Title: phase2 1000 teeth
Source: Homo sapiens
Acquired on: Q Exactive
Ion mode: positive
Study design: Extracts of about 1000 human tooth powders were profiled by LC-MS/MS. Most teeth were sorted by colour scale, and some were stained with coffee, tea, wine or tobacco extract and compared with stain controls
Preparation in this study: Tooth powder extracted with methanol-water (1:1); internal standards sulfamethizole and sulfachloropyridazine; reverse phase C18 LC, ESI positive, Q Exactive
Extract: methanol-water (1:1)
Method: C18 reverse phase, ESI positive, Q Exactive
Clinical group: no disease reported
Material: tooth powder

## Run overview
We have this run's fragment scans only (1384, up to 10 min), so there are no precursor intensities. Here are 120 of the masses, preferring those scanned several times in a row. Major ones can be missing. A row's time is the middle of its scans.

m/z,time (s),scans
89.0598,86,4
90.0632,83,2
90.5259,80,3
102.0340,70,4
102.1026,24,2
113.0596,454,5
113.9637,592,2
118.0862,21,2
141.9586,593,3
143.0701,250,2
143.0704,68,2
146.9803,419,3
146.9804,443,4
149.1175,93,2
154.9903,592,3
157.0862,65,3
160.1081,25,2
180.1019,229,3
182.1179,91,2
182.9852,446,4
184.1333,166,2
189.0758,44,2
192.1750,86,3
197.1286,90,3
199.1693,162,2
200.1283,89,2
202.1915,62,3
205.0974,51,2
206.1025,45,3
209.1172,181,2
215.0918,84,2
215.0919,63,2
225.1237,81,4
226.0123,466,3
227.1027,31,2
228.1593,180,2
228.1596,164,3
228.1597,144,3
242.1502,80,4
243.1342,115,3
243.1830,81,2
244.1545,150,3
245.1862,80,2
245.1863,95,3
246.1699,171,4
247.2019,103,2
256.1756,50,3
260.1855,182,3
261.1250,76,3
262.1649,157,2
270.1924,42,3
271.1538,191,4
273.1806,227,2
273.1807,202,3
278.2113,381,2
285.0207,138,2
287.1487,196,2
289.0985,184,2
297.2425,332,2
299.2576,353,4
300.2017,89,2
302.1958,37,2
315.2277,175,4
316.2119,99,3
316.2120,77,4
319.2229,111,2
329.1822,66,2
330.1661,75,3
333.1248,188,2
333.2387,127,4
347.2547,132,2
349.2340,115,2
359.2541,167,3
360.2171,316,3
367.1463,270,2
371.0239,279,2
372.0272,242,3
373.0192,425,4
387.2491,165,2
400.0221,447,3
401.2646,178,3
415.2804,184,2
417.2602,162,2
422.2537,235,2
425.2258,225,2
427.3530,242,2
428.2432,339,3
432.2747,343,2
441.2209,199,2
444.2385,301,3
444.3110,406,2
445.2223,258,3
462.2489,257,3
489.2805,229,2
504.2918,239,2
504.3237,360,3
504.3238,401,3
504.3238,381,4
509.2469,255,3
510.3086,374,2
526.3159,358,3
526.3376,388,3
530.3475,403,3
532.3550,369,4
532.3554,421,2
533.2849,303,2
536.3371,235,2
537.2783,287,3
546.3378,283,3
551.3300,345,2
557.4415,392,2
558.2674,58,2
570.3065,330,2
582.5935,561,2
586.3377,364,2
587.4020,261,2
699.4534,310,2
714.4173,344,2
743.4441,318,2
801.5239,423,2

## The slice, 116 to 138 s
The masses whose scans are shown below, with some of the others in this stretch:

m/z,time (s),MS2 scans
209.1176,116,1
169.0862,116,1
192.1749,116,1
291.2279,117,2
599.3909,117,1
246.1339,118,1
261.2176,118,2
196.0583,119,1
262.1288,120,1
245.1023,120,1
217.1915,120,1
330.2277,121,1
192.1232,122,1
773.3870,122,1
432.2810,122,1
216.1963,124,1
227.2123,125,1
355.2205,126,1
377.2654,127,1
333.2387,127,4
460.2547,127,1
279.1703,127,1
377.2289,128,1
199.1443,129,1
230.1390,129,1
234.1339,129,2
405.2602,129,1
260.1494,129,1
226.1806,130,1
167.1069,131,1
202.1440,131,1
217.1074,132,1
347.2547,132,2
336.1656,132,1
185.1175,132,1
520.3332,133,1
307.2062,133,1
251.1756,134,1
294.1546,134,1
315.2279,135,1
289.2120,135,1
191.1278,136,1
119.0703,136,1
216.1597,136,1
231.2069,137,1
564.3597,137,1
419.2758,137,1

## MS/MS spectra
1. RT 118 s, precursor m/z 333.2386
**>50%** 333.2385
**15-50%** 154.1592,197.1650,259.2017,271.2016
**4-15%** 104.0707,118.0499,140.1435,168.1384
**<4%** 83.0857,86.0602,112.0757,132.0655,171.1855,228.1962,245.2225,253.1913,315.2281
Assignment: Likely formula C16H32N2O5 ([M+H]+, ion C16H33N2O5+).
Annotated peaks: 86.0602: C4H8NO+; 104.0707: C4H10NO2+; 118.0499: C4H8NO3+; 140.1435: C9H18N+; 154.1592: C10H20N+; 168.1384: C10H18NO+; 197.1650: C11H21N2O+; 245.2225: C13H29N2O2+ (C3H4O3 lost); 253.1913: C14H25N2O2+; 259.2017: C13H27N2O3+ (C3H6O2 lost); 271.2016: C14H27N2O3+ (C2H6O2 lost); 333.2385: precursor

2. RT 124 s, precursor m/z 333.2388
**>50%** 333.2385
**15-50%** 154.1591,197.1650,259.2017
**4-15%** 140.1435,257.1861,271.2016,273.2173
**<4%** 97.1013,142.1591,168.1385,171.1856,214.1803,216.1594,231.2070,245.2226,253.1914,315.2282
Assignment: Likely formula C16H32N2O5 ([M+H]+, ion C16H33N2O5+).
Annotated peaks: 140.1435: C9H18N+; 142.1591: C9H20N+; 154.1591: C10H20N+; 197.1650: C11H21N2O+; 231.2070: C12H27N2O2+; 245.2226: C13H29N2O2+ (C3H4O3 lost); 253.1914: C14H25N2O2+; 257.1861: C13H25N2O3+ (C3H8O2 lost); 259.2017: C13H27N2O3+ (C3H6O2 lost); 271.2016: C14H27N2O3+ (C2H6O2 lost); 273.2173: C14H29N2O3+ (C2H4O2 lost); 333.2385: precursor

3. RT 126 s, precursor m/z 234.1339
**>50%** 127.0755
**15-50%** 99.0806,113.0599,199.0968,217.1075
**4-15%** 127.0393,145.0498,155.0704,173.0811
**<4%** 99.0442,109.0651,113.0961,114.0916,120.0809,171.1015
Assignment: Likely formula C10H16O5 ([M+NH4]+, ion C10H20NO5+).
Annotated peaks: 99.0806: C6H11O+; 113.0599: C6H9O2+; 127.0393: C6H7O3+; 127.0755: C7H11O2+; 145.0498: C6H9O4+ (C4H11NO lost); 155.0704: C8H11O3+; 173.0811: C8H13O4+ (C2H7NO lost); 199.0968: C10H15O4+ (H2O + NH3 lost); 217.1075: C10H17O5+ (NH3 lost)

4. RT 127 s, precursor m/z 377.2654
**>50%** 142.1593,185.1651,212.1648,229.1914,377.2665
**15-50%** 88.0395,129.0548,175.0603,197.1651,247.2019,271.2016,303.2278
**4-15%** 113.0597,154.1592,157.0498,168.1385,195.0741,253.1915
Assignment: Low-mass fragments fit 168.1385 C10H18NO+, 154.1592 C10H20N+, 142.1593 C9H20N+, 129.0548 C6H9O3+, 88.0395 C3H6NO2+. Tentative formulas, best first: C18H37N2O6+, score 0.45.

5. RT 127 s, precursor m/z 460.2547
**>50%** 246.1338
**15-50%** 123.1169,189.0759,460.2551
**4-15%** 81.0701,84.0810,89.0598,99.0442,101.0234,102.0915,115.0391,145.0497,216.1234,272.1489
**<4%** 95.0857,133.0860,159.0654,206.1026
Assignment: Likely formula C22H37NO9 ([M+H]+, ion C22H38NO9+).
Annotated peaks: 81.0701: C6H9+; 84.0810: C5H10N+; 89.0598: C4H9O2+; 99.0442: C5H7O2+; 101.0234: C4H5O3+; 102.0915: C5H12NO+; 115.0391: C5H7O3+; 123.1169: C9H15+; 145.0497: C6H9O4+; 189.0759: C8H13O5+; 216.1234: C10H18NO4+; 246.1338: C11H20NO5+; 272.1489: C13H22NO5+; 460.2551: precursor
Possible structures for C22H37NO9 [M+H]+ (probability): COC(=O)CCC(=O)OC1CC(C)(C)N(CCOC(=O)CCC(=O)OCCO)C(C)(C)C1 (in silico) 20%; none of these 80%

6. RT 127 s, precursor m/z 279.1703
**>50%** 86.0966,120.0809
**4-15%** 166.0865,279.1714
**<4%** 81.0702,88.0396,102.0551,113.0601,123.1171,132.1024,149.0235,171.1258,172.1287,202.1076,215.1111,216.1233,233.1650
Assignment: Tentatively H-Leu-Phe-OH, CC(C)CC(N)C(=O)NC(Cc1ccccc1)C(=O)O or a related isomer (C15H22N2O3, [M+H]+).
Annotated peaks: 86.0966: C5H12N+; 120.0809: C8H10N+; 166.0865: C9H12NO2+; 279.1714: precursor

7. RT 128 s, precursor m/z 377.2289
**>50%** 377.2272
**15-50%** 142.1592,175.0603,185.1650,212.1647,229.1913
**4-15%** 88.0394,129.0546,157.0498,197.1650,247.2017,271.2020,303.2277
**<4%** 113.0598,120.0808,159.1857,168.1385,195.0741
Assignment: Tentative composition C17H33N2O7+. The call may need more than this one scan.
Annotated peaks: 88.0394: C3H6NO2+; 113.0598: C6H9O2+; 120.0808: C8H10N+; 129.0546: C6H9O3+; 142.1592: C9H20N+; 157.0498: C7H9O4+; 159.1857: C9H23N2+; 168.1385: C10H18NO+; 175.0603: C7H11O5+; 185.1650: C10H21N2O+; 197.1650: C11H21N2O+; 212.1647: C12H22NO2+; 229.1913: C12H25N2O2+; 247.2017: C12H27N2O3+; 271.2020: C14H27N2O3+; 303.2277: C15H31N2O4+ (C2H2O3 lost); 377.2272: precursor

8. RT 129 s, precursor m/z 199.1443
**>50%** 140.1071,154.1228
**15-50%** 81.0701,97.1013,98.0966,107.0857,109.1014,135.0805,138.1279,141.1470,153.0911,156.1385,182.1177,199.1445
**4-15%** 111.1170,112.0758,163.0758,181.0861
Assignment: Ion formula C10H19N2O2+; adduct and structure open.
Annotated peaks: 81.0701: C6H9+; 97.1013: C7H13+; 98.0966: C6H12N+; 107.0857: C8H11+ (C2H8N2O2 lost); 109.1014: C8H13+ (C2H6N2O2 lost); 111.1170: C8H15+ (C2H4N2O2 lost); 112.0758: C6H10NO+ (C4H9NO lost); 135.0805: C9H11O+; 138.1279: C9H16N+ (CH3NO2 lost); 140.1071: C8H14NO+ (C2H5NO lost); 153.0911: C9H13O2+ (CH6N2 lost); 154.1228: C9H16NO+ (CH3NO lost); 156.1385: C9H18NO+ (HNCO lost); 182.1177: C10H16NO2+ (NH3 lost); 199.1445: precursor

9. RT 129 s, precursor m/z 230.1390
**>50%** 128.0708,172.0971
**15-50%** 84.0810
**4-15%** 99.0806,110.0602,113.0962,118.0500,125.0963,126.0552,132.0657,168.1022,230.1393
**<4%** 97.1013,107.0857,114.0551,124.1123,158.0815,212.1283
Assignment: Likely formula C11H19NO4 ([M+H]+, ion C11H20NO4+).
Annotated peaks: 84.0810: C5H10N+; 99.0806: C6H11O+; 110.0602: C6H8NO+; 113.0962: C7H13O+; 118.0500: C4H8NO3+; 125.0963: C8H13O+; 126.0552: C6H8NO2+; 128.0708: C6H10NO2+; 132.0657: C5H10NO3+ (C6H10O lost); 168.1022: C9H14NO2+ (C2H6O2 lost); 172.0971: C8H14NO3+ (C3H6O lost); 230.1393: precursor

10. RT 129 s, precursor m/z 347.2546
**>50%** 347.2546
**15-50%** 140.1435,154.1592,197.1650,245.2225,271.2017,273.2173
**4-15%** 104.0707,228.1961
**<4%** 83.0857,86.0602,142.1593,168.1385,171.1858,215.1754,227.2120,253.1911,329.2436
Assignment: Likely formula C17H34N2O5 ([M+H]+, ion C17H35N2O5+).
Annotated peaks: 83.0857: C6H11+; 86.0602: C4H8NO+; 104.0707: C4H10NO2+; 140.1435: C9H18N+; 142.1593: C9H20N+; 154.1592: C10H20N+; 168.1385: C10H18NO+; 171.1858: C10H23N2+; 197.1650: C11H21N2O+; 227.2120: C13H27N2O+; 228.1961: C13H26NO2+; 245.2225: C13H29N2O2+; 253.1911: C14H25N2O2+; 271.2017: C14H27N2O3+ (C3H8O2 lost); 273.2173: C14H29N2O3+ (C3H6O2 lost); 329.2436: C17H33N2O4+ (H2O lost); 347.2546: precursor

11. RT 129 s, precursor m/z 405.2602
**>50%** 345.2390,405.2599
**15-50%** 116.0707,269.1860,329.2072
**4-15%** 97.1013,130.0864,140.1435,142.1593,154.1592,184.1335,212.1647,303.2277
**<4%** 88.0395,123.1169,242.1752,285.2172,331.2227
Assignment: Losses from the precursor: C2H4O2 to 345.2390. Tentative formulas, best first: C19H37N2O7+, score 0.88. Top candidate: [M+H]+ of C19H36N2O7. If C19H37N2O7+: fragments: 345.2390 C17H33N2O5+, 329.2072 C16H29N2O5+, 303.2277 C15H31N2O4+, 269.1860 C14H25N2O3+, 212.1647 C12H22NO2+, 184.1335 C10H18NO2+, 154.1592 C10H20N+, 142.1593 C9H20N+, 140.1435 C9H18N+, 130.0864 C6H12NO2+, 116.0707 C5H10NO2+, 97.1013 C7H13+.

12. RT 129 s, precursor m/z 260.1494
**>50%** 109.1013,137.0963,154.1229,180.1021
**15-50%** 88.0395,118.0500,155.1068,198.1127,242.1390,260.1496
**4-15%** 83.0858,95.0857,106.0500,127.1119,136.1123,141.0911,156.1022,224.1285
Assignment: Likely formula C12H21NO5 ([M+H]+, ion C12H22NO5+).
Annotated peaks: 83.0858: C6H11+; 88.0395: C3H6NO2+; 95.0857: C7H11+; 106.0500: C3H8NO3+; 109.1013: C8H13+; 118.0500: C4H8NO3+; 127.1119: C8H15O+; 136.1123: C9H14N+; 137.0963: C9H13O+; 141.0911: C8H13O2+; 154.1229: C9H16NO+; 155.1068: C9H15O2+; 156.1022: C8H14NO2+; 180.1021: C10H14NO2+; 198.1127: C10H16NO3+ (C2H6O2 lost); 224.1285: C12H18NO3+ (2 H2O lost); 242.1390: C12H20NO4+ (H2O lost); 260.1496: precursor

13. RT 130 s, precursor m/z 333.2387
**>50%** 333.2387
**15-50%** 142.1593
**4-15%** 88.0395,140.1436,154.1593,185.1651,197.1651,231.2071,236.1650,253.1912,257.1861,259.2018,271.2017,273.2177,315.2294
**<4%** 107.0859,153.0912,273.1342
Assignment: Likely formula C16H32N2O5 ([M+H]+, ion C16H33N2O5+).
Annotated peaks: 88.0395: C3H6NO2+; 107.0859: C8H11+; 140.1436: C9H18N+; 142.1593: C9H20N+; 153.0912: C9H13O2+; 154.1593: C10H20N+; 185.1651: C10H21N2O+; 197.1651: C11H21N2O+; 231.2071: C12H27N2O2+; 236.1650: C14H22NO2+; 253.1912: C14H25N2O2+; 257.1861: C13H25N2O3+ (C3H8O2 lost); 259.2018: C13H27N2O3+ (C3H6O2 lost); 271.2017: C14H27N2O3+ (C2H6O2 lost); 273.2177: C14H29N2O3+ (C2H4O2 lost); 315.2294: C16H31N2O4+ (H2O lost); 333.2387: precursor

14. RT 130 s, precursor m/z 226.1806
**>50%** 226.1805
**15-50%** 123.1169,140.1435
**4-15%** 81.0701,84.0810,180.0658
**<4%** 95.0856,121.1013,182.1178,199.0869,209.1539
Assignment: Likely formula C13H23NO2 ([M+H]+, ion C13H24NO2+).
Annotated peaks: 81.0701: C6H9+; 84.0810: C5H10N+; 95.0856: C7H11+; 123.1169: C9H15+; 140.1435: C9H18N+ (C4H6O2 lost); 209.1539: C13H21O2+ (NH3 lost); 226.1805: precursor

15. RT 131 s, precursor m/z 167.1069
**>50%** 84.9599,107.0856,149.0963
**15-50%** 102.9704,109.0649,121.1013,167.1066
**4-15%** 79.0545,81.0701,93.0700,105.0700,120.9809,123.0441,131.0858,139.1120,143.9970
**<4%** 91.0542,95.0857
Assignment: Ion formula C10H15O2+; adduct and structure open. Possibly formed in the source.
Annotated peaks: 79.0545: C6H7+ (C4H8O2 lost); 81.0701: C6H9+ (C4H6O2 lost); 93.0700: C7H9+ (C3H6O2 lost); 105.0700: C8H9+ (C2H6O2 lost); 107.0856: C8H11+ (C2H4O2 lost); 109.0649: C7H9O+ (C3H6O lost); 121.1013: C9H13+ (CH2O2 lost); 123.0441: C7H7O2+ (C3H8 lost); 131.0858: C10H11+ (2 H2O lost); 139.1120: C9H15O+ (CO lost); 149.0963: C10H13O+ (H2O lost); 167.1066: precursor

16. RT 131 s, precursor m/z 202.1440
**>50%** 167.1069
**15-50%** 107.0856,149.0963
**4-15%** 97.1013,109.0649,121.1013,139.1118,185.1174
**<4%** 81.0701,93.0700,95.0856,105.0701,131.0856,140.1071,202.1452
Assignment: Likely formula C10H16O3 ([M+NH4]+, ion C10H20NO3+). Class: Lactones.
Annotated peaks: 97.1013: C7H13+; 107.0856: C8H11+; 109.0649: C7H9O+; 121.1013: C9H13+; 139.1118: C9H15O+ (CH5NO2 lost); 149.0963: C10H13O+ (2 H2O + NH3 lost); 167.1069: C10H15O2+ (H2O + NH3 lost); 185.1174: C10H17O3+ (NH3 lost); 202.1452: precursor
Possible structures for C10H16O3 [M+NH4]+ (probability): CC(=O)CCCCC1CCC(=O)O1 (in silico) 17%; CC(=O)CCC1CC(=O)OC1(C)C 3%; 6,6-dimethyl-5-(2-oxopropyl)oxan-2-one, CC(=O)CC1CCC(=O)OC1(C)C 3%; none of these 77%

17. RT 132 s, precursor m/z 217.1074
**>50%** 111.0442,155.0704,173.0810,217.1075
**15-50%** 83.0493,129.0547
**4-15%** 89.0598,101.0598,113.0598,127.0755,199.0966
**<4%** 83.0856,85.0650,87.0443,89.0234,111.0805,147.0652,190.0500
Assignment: Comes out with scan 3, and the two masses fit one molecule, C10H16O5, as [M+NH4]+ there and [M+H]+ here. The ion is then C10H17O5+.
Annotated peaks: 83.0493: C5H7O+; 89.0598: C4H9O2+; 101.0598: C5H9O2+; 111.0442: C6H7O2+; 113.0598: C6H9O2+; 127.0755: C7H11O2+ (C3H6O3 lost); 129.0547: C6H9O3+ (C4H8O2 lost); 155.0704: C8H11O3+ (C2H6O2 lost); 173.0810: C8H13O4+ (C2H4O lost); 199.0966: C10H15O4+ (H2O lost); 217.1075: precursor

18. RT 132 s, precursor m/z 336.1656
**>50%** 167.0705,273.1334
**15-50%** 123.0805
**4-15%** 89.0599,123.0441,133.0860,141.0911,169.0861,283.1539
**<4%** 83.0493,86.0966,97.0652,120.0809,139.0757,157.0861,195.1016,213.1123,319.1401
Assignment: Likely formula C14H22O8 ([M+NH4]+, ion C14H26NO8+).
Annotated peaks: 89.0599: C4H9O2+; 123.0441: C7H7O2+; 123.0805: C8H11O+; 133.0860: C6H13O3+; 141.0911: C8H13O2+; 167.0705: C9H11O3+; 169.0861: C9H13O3+; 273.1334: C13H21O6+ (CH5NO2 lost)

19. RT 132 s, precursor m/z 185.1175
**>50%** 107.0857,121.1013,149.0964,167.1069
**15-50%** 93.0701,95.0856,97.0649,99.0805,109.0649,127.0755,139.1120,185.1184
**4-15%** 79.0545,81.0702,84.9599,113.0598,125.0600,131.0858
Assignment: Elutes with scan 16, and together they fit one molecule, C10H16O3, as [M+NH4]+ there and [M+H]+ here. The ion is then C10H17O3+.
Annotated peaks: 79.0545: C6H7+; 81.0702: C6H9+; 93.0701: C7H9+ (C3H8O3 lost); 95.0856: C7H11+ (C3H6O3 lost); 97.0649: C6H9O+ (C4H8O2 lost); 107.0857: C8H11+ (C2H6O3 lost); 109.0649: C7H9O+ (C3H8O2 lost); 113.0598: C6H9O2+ (C4H8O lost); 121.1013: C9H13+ (CH2O2 + H2O lost); 125.0600: C7H9O2+ (C3H8O lost); 131.0858: C10H11+ (3 H2O lost); 139.1120: C9H15O+ (CH2O2 lost); 149.0964: C10H13O+ (2 H2O lost); 167.1069: C10H15O2+ (H2O lost); 185.1184: precursor

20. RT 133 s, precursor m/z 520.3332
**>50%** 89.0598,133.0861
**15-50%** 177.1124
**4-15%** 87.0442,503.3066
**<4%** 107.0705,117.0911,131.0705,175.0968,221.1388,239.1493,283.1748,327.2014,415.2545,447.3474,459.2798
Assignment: C22H46O12, seen as [M+NH4]+. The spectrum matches undecaethylene glycol, OCCOCCOCCOCCOCCOCCOCCOCCOCCOCCOCCO (MSI level 2).
Annotated peaks: 87.0442: C4H7O2+; 89.0598: C4H9O2+ (piece *CCOCCO); 131.0705: C6H11O3+; 133.0861: C6H13O3+ (piece *CCOCCOCCO); 175.0968: C8H15O4+; 177.1124: C8H17O4+ (piece *CCOCCOCCOCCO); 221.1388: C10H21O5+ (piece *CCOCCOCCOCCOCCO); 503.3066: C22H47O12+ (NH3 lost)

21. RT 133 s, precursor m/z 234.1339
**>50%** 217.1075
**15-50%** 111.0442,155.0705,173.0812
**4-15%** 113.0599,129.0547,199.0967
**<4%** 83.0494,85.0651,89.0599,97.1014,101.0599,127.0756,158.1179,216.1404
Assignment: Ion formula C10H20NO5+; adduct and structure open.
Annotated peaks: 111.0442: C6H7O2+; 113.0599: C6H9O2+; 129.0547: C6H9O3+; 155.0705: C8H11O3+; 173.0812: C8H13O4+ (C2H7NO lost); 199.0967: C10H15O4+ (H2O + NH3 lost); 217.1075: C10H17O5+ (NH3 lost)

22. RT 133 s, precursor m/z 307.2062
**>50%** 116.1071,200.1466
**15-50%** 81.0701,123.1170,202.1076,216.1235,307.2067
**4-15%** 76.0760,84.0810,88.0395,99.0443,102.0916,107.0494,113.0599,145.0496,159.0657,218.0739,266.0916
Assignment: Low-mass fragments fit 123.1170 C9H15+, 116.1071 C6H14NO+, 107.0494 C7H7O+, 102.0916 C5H12NO+, 99.0443 C5H7O2+, 88.0395 C3H6NO2+, 84.0810 C5H10N+, 81.0701 C6H9+, 76.0760 C3H10NO+.

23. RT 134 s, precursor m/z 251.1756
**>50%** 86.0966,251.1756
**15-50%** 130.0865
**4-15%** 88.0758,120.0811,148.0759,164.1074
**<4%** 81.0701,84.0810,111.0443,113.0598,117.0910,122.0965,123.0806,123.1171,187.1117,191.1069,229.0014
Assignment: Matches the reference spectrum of Lidocaine-N-Oxide. Formula C14H22N2O2, ion [M+H]+, structure CC[N+]([O-])(CC)CC(=O)Nc1c(C)cccc1C.
Annotated peaks: 86.0966: C5H12N+; 88.0758: C4H10NO+ (piece *[N+]([O-])(CC)CC); 120.0811: C8H10N+ (piece *Nc1c(C)cccc1C); 122.0965: C8H12N+ (piece *Nc1c(C)cccc1C); 130.0865: C6H12NO2+ (piece *C(=O)C[N+]([O-])(CC)CC); 148.0759: C9H10NO+ (piece *C(=O)Nc1c(C)cccc1C); 164.1074: C10H14NO+ (piece *CC(=O)Nc1c(C)cccc1C); 251.1756: precursor

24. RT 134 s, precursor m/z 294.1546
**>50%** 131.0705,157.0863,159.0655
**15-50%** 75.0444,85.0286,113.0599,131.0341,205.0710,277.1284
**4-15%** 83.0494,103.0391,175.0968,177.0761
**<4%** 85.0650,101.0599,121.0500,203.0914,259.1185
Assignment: Likely formula C12H20O7 ([M+NH4]+, ion C12H24NO7+).
Annotated peaks: 75.0444: C3H7O2+; 83.0494: C5H7O+; 85.0286: C4H5O2+; 103.0391: C4H7O3+; 113.0599: C6H9O2+; 131.0341: C5H7O4+; 131.0705: C6H11O3+; 157.0863: C8H13O3+; 159.0655: C7H11O4+; 175.0968: C8H15O4+; 177.0761: C7H13O5+; 205.0710: C8H13O6+ (C4H11NO lost); 277.1284: C12H21O7+ (NH3 lost)

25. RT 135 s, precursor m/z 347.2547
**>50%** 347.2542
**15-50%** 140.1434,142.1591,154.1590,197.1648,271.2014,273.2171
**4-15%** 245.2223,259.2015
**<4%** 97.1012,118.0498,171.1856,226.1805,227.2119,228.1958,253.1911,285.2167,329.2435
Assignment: Likely formula C17H34N2O5 ([M+H]+, ion C17H35N2O5+).
Annotated peaks: 140.1434: C9H18N+; 142.1591: C9H20N+; 154.1590: C10H20N+; 171.1856: C10H23N2+; 197.1648: C11H21N2O+; 227.2119: C13H27N2O+; 228.1958: C13H26NO2+; 245.2223: C13H29N2O2+; 253.1911: C14H25N2O2+; 259.2015: C13H27N2O3+ (C4H8O2 lost); 271.2014: C14H27N2O3+ (C3H8O2 lost); 273.2171: C14H29N2O3+ (C3H6O2 lost); 285.2167: C15H29N2O3+ (C2H6O2 lost); 329.2435: C17H33N2O4+ (H2O lost); 347.2542: precursor

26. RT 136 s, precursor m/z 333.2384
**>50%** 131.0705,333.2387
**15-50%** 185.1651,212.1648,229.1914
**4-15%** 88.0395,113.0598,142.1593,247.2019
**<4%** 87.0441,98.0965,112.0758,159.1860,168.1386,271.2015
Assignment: Likely formula C16H32N2O5 ([M+H]+, ion C16H33N2O5+). Class: Carboxylic acids and derivatives.
Annotated peaks: 88.0395: C3H6NO2+; 113.0598: C6H9O2+; 131.0705: C6H11O3+; 142.1593: C9H20N+; 185.1651: C10H21N2O+; 212.1648: C12H22NO2+; 229.1914: C12H25N2O2+; 247.2019: C12H27N2O3+ (C4H6O2 lost); 333.2387: precursor

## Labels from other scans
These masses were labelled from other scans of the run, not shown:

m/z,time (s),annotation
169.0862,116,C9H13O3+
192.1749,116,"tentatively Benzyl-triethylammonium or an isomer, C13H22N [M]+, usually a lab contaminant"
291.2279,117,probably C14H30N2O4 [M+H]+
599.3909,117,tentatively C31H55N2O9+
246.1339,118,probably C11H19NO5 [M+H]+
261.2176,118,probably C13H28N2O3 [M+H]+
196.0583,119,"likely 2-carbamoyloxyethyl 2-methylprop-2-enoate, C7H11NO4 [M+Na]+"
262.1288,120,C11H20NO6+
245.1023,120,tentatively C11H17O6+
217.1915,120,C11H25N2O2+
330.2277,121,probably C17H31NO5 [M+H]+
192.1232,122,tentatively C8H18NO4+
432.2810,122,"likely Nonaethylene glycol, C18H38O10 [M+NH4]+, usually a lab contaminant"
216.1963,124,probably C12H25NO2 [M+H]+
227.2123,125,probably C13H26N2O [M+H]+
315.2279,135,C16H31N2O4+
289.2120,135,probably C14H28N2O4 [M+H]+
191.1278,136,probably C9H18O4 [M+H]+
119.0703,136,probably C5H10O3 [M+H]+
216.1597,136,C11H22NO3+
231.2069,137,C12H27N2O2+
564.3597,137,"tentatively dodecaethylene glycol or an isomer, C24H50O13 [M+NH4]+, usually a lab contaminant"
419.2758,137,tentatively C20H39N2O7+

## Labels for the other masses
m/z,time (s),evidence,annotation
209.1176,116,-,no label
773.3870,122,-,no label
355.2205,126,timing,probably [M+Na]+ of the molecule that gives 333.2387 (C16H32N2O5)
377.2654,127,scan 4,no label
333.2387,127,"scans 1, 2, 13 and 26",probably C16H32N2O5 [M+H]+
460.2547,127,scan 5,probably C22H37NO9 [M+H]+
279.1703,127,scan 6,"tentatively H-Leu-Phe-OH or an isomer, C15H22N2O3 [M+H]+"
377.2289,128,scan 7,tentatively C17H33N2O7+
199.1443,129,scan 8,C10H19N2O2+
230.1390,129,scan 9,probably C11H19NO4 [M+H]+
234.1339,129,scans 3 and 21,probably C10H16O5 [M+NH4]+
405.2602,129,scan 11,no label
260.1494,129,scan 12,probably C12H21NO5 [M+H]+
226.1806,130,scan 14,probably C13H23NO2 [M+H]+
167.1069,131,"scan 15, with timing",probably [M+H-H2O]+ of the molecule that gives 202.1440 (C10H16O3)
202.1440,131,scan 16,probably C10H16O3 [M+NH4]+
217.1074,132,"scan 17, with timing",probably [M+H]+ of the molecule that gives 234.1339 (C10H16O5)
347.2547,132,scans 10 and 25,probably C17H34N2O5 [M+H]+
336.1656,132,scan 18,probably C14H22O8 [M+NH4]+
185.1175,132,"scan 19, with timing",probably [M+H]+ of the molecule that gives 202.1440 (C10H16O3)
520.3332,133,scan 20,"putatively undecaethylene glycol, C22H46O12 [M+NH4]+, usually a lab contaminant"
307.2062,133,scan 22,no label
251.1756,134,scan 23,"putatively Lidocaine-N-Oxide, C14H22N2O2 [M+H]+"
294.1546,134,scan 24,probably C12H20O7 [M+NH4]+

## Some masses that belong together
- At 127 s, 2 masses probably come from one molecule, C16H32N2O5: 333.2387 [M+H]+ and 355.2205 [M+Na]+.
- At 129 s, 2 masses probably come from one molecule, C10H16O5: 234.1339 [M+NH4]+ and 217.1074 [M+H]+.
- At 131 s, 3 masses probably come from one molecule, C10H16O3: 202.1440 [M+NH4]+, 185.1175 [M+H]+ and 167.1069 [M+H-H2O]+.